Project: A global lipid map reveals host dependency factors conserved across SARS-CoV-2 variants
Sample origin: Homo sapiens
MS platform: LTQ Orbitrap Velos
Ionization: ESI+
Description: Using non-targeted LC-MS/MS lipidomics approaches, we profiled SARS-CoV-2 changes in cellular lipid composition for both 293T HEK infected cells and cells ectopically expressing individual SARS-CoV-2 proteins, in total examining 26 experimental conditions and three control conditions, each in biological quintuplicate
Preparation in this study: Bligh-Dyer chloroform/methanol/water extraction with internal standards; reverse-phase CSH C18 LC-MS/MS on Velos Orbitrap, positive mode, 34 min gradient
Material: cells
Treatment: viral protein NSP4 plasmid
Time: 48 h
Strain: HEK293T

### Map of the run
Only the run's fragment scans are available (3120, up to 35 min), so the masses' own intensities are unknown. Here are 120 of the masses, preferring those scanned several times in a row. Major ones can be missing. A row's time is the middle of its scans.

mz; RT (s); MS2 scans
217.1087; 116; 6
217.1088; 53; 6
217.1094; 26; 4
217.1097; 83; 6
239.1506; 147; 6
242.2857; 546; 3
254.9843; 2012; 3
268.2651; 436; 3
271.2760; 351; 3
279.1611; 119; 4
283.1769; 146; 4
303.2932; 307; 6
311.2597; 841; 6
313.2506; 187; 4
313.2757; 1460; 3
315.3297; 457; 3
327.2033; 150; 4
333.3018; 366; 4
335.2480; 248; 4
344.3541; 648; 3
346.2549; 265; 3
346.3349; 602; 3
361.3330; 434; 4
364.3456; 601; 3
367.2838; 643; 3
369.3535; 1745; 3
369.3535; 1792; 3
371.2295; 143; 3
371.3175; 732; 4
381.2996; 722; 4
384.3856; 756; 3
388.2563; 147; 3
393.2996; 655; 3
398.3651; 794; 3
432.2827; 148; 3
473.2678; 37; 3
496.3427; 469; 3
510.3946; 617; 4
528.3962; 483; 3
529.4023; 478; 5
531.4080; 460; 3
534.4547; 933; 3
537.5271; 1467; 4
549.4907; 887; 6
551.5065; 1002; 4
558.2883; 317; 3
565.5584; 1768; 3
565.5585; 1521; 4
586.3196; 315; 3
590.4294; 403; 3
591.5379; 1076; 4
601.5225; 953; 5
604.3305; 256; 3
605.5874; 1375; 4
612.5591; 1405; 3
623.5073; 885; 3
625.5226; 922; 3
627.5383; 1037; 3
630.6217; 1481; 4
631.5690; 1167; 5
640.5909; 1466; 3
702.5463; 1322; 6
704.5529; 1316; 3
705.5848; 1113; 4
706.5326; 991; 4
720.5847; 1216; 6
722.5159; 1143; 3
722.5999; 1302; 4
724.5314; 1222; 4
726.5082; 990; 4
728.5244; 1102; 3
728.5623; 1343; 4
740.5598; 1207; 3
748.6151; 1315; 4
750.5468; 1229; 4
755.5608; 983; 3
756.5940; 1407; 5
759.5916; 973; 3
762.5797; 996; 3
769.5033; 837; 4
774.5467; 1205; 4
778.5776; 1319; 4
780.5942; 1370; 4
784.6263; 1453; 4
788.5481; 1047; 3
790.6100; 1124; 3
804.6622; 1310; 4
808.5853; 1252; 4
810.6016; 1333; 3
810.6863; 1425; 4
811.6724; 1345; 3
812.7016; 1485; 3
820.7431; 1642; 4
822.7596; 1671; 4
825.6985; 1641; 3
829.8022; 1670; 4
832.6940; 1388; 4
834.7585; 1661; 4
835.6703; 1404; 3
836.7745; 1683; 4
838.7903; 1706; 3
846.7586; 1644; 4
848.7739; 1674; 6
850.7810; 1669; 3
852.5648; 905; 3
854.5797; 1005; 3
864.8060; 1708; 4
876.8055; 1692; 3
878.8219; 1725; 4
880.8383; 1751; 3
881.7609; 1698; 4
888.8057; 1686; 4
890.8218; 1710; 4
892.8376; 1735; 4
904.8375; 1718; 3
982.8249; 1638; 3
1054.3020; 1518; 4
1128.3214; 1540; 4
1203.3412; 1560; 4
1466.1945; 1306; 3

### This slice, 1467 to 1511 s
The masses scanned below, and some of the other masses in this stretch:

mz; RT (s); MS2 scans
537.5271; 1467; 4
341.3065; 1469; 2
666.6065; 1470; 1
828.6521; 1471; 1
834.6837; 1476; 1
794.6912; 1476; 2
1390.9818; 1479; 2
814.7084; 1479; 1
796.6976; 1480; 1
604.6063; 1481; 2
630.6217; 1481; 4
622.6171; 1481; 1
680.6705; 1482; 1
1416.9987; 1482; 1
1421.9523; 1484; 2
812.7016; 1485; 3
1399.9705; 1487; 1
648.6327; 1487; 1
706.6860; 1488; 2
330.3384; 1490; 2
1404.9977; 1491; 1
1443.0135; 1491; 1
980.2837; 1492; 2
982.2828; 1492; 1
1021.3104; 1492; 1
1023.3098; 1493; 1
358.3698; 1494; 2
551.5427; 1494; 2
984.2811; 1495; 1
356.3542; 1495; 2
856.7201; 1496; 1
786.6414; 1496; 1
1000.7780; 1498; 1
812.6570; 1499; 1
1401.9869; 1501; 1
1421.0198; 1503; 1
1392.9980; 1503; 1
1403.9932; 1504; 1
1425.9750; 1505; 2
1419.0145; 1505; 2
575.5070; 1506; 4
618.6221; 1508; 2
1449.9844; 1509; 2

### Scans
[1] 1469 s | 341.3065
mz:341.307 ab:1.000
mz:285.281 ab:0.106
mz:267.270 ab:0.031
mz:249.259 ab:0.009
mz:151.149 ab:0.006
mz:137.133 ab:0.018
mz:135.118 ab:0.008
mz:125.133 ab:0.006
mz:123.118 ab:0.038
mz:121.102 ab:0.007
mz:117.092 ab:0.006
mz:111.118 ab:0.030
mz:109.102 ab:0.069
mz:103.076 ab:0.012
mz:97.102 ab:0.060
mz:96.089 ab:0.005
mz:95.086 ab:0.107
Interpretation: Composition C21H41O3+; not identified further.
Assigned peaks: 95.086 C7H11+; 97.102 C7H13+; 103.076 C5H11O2+; 109.102 C8H13+; 111.118 C8H15+; 117.092 C6H13O2+; 121.102 C9H13+; 123.118 C9H15+; 125.133 C9H17+; 135.118 C10H15+; 137.133 C10H17+; 151.149 C11H19+; 249.259 C18H33+ loss of C3H8O3; 267.270 C18H35O+ loss of C3H6O2; 285.281 C18H37O2+ loss of C3H4O; 341.307 C21H41O3+ precursor

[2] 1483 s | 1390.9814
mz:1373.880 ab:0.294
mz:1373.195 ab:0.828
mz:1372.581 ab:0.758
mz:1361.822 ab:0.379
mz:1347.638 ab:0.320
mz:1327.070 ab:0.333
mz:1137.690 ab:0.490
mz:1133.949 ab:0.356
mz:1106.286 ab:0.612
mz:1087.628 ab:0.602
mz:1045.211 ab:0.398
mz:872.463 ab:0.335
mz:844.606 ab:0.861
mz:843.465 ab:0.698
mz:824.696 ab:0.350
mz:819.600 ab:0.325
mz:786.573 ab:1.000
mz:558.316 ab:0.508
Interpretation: Best ion formula, uncertain: C75H142NO17P2+. This scan alone may not settle the call.

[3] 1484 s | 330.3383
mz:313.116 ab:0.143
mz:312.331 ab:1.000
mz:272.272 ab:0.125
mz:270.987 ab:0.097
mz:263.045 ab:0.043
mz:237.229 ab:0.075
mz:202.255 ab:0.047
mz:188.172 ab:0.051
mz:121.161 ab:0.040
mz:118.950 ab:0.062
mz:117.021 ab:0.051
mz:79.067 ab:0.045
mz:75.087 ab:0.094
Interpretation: Best ion formula, uncertain: C20H44NO2+.

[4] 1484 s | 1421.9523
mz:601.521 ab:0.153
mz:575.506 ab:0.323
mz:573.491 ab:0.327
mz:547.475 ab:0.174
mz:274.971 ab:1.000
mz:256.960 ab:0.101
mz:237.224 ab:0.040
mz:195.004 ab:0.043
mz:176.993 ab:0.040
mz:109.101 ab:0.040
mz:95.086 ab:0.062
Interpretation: A weak lead: CL 68:5, C77H140O17P2, [M+Na]+. This ion alone may not settle the call.
Assigned peaks: 95.086 C7H11+; 109.101 C8H13+; 176.993 C3H7NaO5P+; 195.004 C3H9NaO6P+; 237.224 C16H29O+; 256.960 C3H8NaO8P2+; 274.971 C3H10NaO9P2+

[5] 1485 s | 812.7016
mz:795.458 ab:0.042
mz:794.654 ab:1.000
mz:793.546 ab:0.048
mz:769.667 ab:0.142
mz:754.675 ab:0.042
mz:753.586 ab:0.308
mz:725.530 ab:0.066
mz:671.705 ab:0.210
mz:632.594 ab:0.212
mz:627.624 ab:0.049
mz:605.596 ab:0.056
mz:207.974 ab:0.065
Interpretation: Best ion formula, uncertain: C48H94NO8+. Much of the strong signal is not assigned to this ion.

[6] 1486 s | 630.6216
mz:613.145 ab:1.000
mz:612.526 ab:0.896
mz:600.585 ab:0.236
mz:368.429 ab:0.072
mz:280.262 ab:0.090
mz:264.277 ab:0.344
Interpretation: Composition C42H80NO2+; not identified further. This scan alone may not settle the call. Much of the strong signal is not assigned to this ion.

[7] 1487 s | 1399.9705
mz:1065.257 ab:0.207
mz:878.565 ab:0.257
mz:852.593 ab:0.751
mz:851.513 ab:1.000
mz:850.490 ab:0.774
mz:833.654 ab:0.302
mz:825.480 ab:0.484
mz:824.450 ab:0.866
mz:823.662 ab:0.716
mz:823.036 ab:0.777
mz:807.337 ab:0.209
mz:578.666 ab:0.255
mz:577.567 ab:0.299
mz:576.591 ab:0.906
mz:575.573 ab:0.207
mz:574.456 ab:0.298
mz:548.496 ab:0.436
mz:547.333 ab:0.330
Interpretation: Appears at about the same time as scan 4, and the two masses fit one molecule, C77H140O17P2, as [M+Na]+ there and [M+H]+ here. That would make the ion C77H141O17P2+.

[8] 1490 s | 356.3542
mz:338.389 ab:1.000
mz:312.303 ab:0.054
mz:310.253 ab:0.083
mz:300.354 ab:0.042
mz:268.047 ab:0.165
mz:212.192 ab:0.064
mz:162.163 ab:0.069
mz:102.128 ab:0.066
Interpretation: Composition C22H46NO2+; not identified further. Much of the strong signal is not assigned to this ion.

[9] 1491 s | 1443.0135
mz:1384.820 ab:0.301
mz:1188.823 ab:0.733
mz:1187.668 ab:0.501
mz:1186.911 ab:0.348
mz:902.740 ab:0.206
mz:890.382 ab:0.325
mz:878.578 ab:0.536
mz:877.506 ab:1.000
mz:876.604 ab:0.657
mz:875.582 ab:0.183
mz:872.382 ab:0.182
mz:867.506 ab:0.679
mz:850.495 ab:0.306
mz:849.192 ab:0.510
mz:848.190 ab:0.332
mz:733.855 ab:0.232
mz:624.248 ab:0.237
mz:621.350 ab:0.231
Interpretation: Best ion formula, uncertain: C79H146NO17P2+. Much of the strong signal is not assigned to this ion.

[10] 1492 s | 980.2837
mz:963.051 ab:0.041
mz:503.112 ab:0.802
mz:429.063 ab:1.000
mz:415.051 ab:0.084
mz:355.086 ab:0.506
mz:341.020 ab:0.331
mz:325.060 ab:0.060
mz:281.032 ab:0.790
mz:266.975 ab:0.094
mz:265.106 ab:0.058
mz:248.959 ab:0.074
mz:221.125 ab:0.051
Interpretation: Likely siloxane background ion. This scan alone may not settle the call.

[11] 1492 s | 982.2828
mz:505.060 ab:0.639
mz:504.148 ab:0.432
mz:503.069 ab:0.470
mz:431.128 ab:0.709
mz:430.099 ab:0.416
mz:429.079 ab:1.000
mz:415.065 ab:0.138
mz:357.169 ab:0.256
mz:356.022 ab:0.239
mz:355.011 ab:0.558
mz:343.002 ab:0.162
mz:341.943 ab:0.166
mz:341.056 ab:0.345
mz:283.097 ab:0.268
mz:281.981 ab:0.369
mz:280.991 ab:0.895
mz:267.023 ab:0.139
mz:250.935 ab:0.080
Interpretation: Likely siloxane background ion. This scan alone may not settle the call.

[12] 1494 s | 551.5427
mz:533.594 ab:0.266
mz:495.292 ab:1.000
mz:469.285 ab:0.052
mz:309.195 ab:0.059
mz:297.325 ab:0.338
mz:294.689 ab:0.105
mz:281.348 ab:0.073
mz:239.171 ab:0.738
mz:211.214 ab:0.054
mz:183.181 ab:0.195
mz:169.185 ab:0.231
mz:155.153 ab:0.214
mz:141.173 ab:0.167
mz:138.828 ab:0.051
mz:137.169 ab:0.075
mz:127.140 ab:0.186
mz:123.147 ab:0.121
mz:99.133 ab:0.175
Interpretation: Best ion formula, uncertain: C36H71O3+. This ion alone may not settle the call.

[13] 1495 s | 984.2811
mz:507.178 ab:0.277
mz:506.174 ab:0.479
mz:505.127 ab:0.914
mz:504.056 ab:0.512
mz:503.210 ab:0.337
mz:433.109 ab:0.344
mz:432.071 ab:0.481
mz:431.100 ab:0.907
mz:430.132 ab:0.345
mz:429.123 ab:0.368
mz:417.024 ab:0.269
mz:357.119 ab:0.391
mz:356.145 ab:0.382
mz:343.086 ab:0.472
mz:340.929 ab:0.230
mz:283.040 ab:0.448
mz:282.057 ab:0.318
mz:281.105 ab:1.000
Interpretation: Likely siloxane background ion. This scan alone may not settle the call.

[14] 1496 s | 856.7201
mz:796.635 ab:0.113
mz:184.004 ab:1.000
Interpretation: Best ion formula, uncertain: C50H99NO7P+. This scan alone may not settle the call.

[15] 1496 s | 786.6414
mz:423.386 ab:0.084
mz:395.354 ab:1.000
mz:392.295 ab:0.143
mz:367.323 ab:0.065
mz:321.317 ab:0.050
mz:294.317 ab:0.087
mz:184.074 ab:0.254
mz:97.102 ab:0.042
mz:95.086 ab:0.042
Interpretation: A weak lead: PE O-40:2, C45H88NO7P, [M+H]+.
Assigned peaks: 95.086 C7H11+; 97.102 C7H13+; 184.074 C5H15NO4P+; 294.317 C20H40N+; 321.317 C22H41O+; 367.323 C23H43O3+; 392.295 C20H43NO4P+; 395.354 C25H47O3+; 423.386 C27H51O3+

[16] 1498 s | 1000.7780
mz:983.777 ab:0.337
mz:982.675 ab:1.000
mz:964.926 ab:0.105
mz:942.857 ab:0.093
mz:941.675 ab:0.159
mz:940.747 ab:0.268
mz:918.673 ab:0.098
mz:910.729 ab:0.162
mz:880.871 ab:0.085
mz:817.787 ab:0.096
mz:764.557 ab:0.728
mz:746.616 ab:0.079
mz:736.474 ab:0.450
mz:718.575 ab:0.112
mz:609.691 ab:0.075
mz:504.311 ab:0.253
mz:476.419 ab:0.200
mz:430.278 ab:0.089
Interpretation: Best ion formula, uncertain: C60H107NO8P+. This scan alone may not settle the call.

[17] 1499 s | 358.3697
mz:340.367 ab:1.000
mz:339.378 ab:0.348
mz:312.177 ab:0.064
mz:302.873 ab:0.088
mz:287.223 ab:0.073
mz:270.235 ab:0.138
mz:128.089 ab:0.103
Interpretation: Best ion formula, uncertain: C22H48NO2+.

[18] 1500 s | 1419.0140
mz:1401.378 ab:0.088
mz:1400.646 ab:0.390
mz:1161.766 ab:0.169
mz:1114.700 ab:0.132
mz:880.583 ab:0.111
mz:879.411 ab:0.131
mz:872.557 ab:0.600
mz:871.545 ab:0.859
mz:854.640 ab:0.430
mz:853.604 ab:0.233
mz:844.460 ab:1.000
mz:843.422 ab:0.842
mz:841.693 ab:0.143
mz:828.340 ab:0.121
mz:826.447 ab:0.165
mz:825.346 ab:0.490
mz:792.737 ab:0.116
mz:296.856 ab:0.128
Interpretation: Best ion formula, uncertain: C77H146NO17P2+. Much of the strong signal is not assigned to this ion.

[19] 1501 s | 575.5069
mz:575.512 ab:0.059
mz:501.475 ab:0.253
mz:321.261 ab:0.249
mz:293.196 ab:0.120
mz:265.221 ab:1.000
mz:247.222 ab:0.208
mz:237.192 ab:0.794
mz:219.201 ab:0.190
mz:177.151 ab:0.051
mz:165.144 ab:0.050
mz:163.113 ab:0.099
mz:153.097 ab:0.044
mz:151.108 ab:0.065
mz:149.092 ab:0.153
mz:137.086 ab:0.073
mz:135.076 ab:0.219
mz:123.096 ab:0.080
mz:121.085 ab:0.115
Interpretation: Best ion formula, uncertain: C37H67O4+. This scan alone may not settle the call. Much of the strong signal is not assigned to this ion.

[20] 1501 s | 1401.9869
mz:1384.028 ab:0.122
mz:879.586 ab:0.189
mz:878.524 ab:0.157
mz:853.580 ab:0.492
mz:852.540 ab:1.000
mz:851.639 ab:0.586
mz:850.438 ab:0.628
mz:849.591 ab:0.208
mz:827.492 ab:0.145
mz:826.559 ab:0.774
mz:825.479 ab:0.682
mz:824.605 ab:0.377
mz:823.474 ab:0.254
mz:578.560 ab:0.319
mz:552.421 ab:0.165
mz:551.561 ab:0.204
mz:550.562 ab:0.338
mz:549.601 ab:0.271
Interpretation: Best ion formula, uncertain: C77H143O17P2+. This ion alone may not settle the call. Much of the strong signal is not assigned to this ion.

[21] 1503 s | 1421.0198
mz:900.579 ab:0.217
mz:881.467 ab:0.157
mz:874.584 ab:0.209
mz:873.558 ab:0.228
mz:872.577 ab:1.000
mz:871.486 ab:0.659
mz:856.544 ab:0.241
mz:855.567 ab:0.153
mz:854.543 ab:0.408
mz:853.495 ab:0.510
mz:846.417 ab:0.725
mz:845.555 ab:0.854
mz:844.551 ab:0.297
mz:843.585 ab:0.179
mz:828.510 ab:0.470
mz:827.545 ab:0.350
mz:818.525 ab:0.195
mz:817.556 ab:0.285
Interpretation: Best ion formula, uncertain: C77H146NO17P2+. What was isolated is the M+2 isotope of that ion.

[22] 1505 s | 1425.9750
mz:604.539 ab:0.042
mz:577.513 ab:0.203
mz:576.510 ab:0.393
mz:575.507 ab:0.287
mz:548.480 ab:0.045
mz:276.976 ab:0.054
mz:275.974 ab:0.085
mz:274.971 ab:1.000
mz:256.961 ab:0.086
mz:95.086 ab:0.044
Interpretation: Best ion formula, uncertain: C77H142NaO17P2+. What was isolated is the M+2 isotope of that ion.

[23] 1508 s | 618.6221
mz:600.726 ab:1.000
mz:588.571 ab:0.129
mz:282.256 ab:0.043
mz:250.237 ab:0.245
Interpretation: Composition C41H80NO2+; not identified further. This scan alone may not settle the call. Much of the strong signal is not assigned to this ion.

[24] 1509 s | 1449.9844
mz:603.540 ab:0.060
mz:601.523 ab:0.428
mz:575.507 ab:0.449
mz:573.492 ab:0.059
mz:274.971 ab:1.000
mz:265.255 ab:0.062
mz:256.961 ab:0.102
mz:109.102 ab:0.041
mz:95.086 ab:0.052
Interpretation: Best ion formula, uncertain: C79H144NaO17P2+.
Assigned peaks: 95.086 C7H11+; 109.102 C8H13+; 256.961 C3H8NaO8P2+; 265.255 C18H33O+; 274.971 C3H10NaO9P2+

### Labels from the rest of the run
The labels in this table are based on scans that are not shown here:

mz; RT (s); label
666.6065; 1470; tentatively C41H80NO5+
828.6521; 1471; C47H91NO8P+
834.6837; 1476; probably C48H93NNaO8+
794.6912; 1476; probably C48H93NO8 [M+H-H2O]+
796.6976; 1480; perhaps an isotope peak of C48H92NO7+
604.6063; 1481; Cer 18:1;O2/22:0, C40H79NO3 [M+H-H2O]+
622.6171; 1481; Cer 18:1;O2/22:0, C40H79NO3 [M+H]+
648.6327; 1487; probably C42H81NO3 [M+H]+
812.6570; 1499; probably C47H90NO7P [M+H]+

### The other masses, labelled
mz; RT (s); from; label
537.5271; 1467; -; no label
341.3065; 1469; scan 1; C21H41O3+
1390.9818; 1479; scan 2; tentatively C75H142NO17P2+
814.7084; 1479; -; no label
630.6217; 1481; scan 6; probably C42H80NO2+ (the spectrum may be mixed)
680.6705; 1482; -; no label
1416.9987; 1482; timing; probably [M+NH4]+ of the molecule that gives 1421.9523 (tentatively CL 68:5)
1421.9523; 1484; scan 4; tentatively CL 68:5, C77H140O17P2 [M+Na]+
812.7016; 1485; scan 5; tentatively C48H94NO8+ (the spectrum may be mixed)
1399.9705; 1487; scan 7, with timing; probably [M+H]+ of the molecule that gives 1421.9523 (tentatively CL 68:5)
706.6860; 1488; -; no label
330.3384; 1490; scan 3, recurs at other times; tentatively C20H44NO2+ (perhaps background, or a peak's tail)
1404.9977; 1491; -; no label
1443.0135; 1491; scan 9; tentatively C79H146NO17P2+ (the spectrum may be mixed)
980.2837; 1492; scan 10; probably a siloxane background ion
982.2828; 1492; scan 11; probably a siloxane background ion
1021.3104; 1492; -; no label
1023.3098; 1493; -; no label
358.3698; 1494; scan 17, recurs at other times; tentatively C22H48NO2+ (perhaps background, or a peak's tail)
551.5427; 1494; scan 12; tentatively C36H71O3+
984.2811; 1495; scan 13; probably a siloxane background ion
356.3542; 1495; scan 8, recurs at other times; probably C22H46NO2+ (the spectrum may be mixed) (perhaps background, or a peak's tail)
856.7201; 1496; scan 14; tentatively C50H99NO7P+
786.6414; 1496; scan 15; tentatively PE O-40:2, C45H88NO7P [M+H]+
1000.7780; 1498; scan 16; tentatively C60H107NO8P+
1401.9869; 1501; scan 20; tentatively C77H143O17P2+ (the spectrum may be mixed)
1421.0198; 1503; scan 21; perhaps an isotope peak of C77H146NO17P2+
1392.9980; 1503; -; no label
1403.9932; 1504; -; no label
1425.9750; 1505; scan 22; perhaps an isotope peak of C77H142NaO17P2+
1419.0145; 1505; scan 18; tentatively C77H146NO17P2+ (the spectrum may be mixed)
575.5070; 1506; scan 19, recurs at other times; tentatively C37H67O4+ (the spectrum may be mixed) (perhaps background, or a peak's tail)
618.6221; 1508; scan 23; probably C41H80NO2+ (the spectrum may be mixed)
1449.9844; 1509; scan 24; tentatively C79H144NaO17P2+

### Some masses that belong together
- At 1484 s, 3 masses probably come from one molecule, tentatively CL 68:5 (C77H140O17P2): 1421.9523 [M+Na]+, 1399.9705 [M+H]+ and 1416.9987 [M+NH4]+.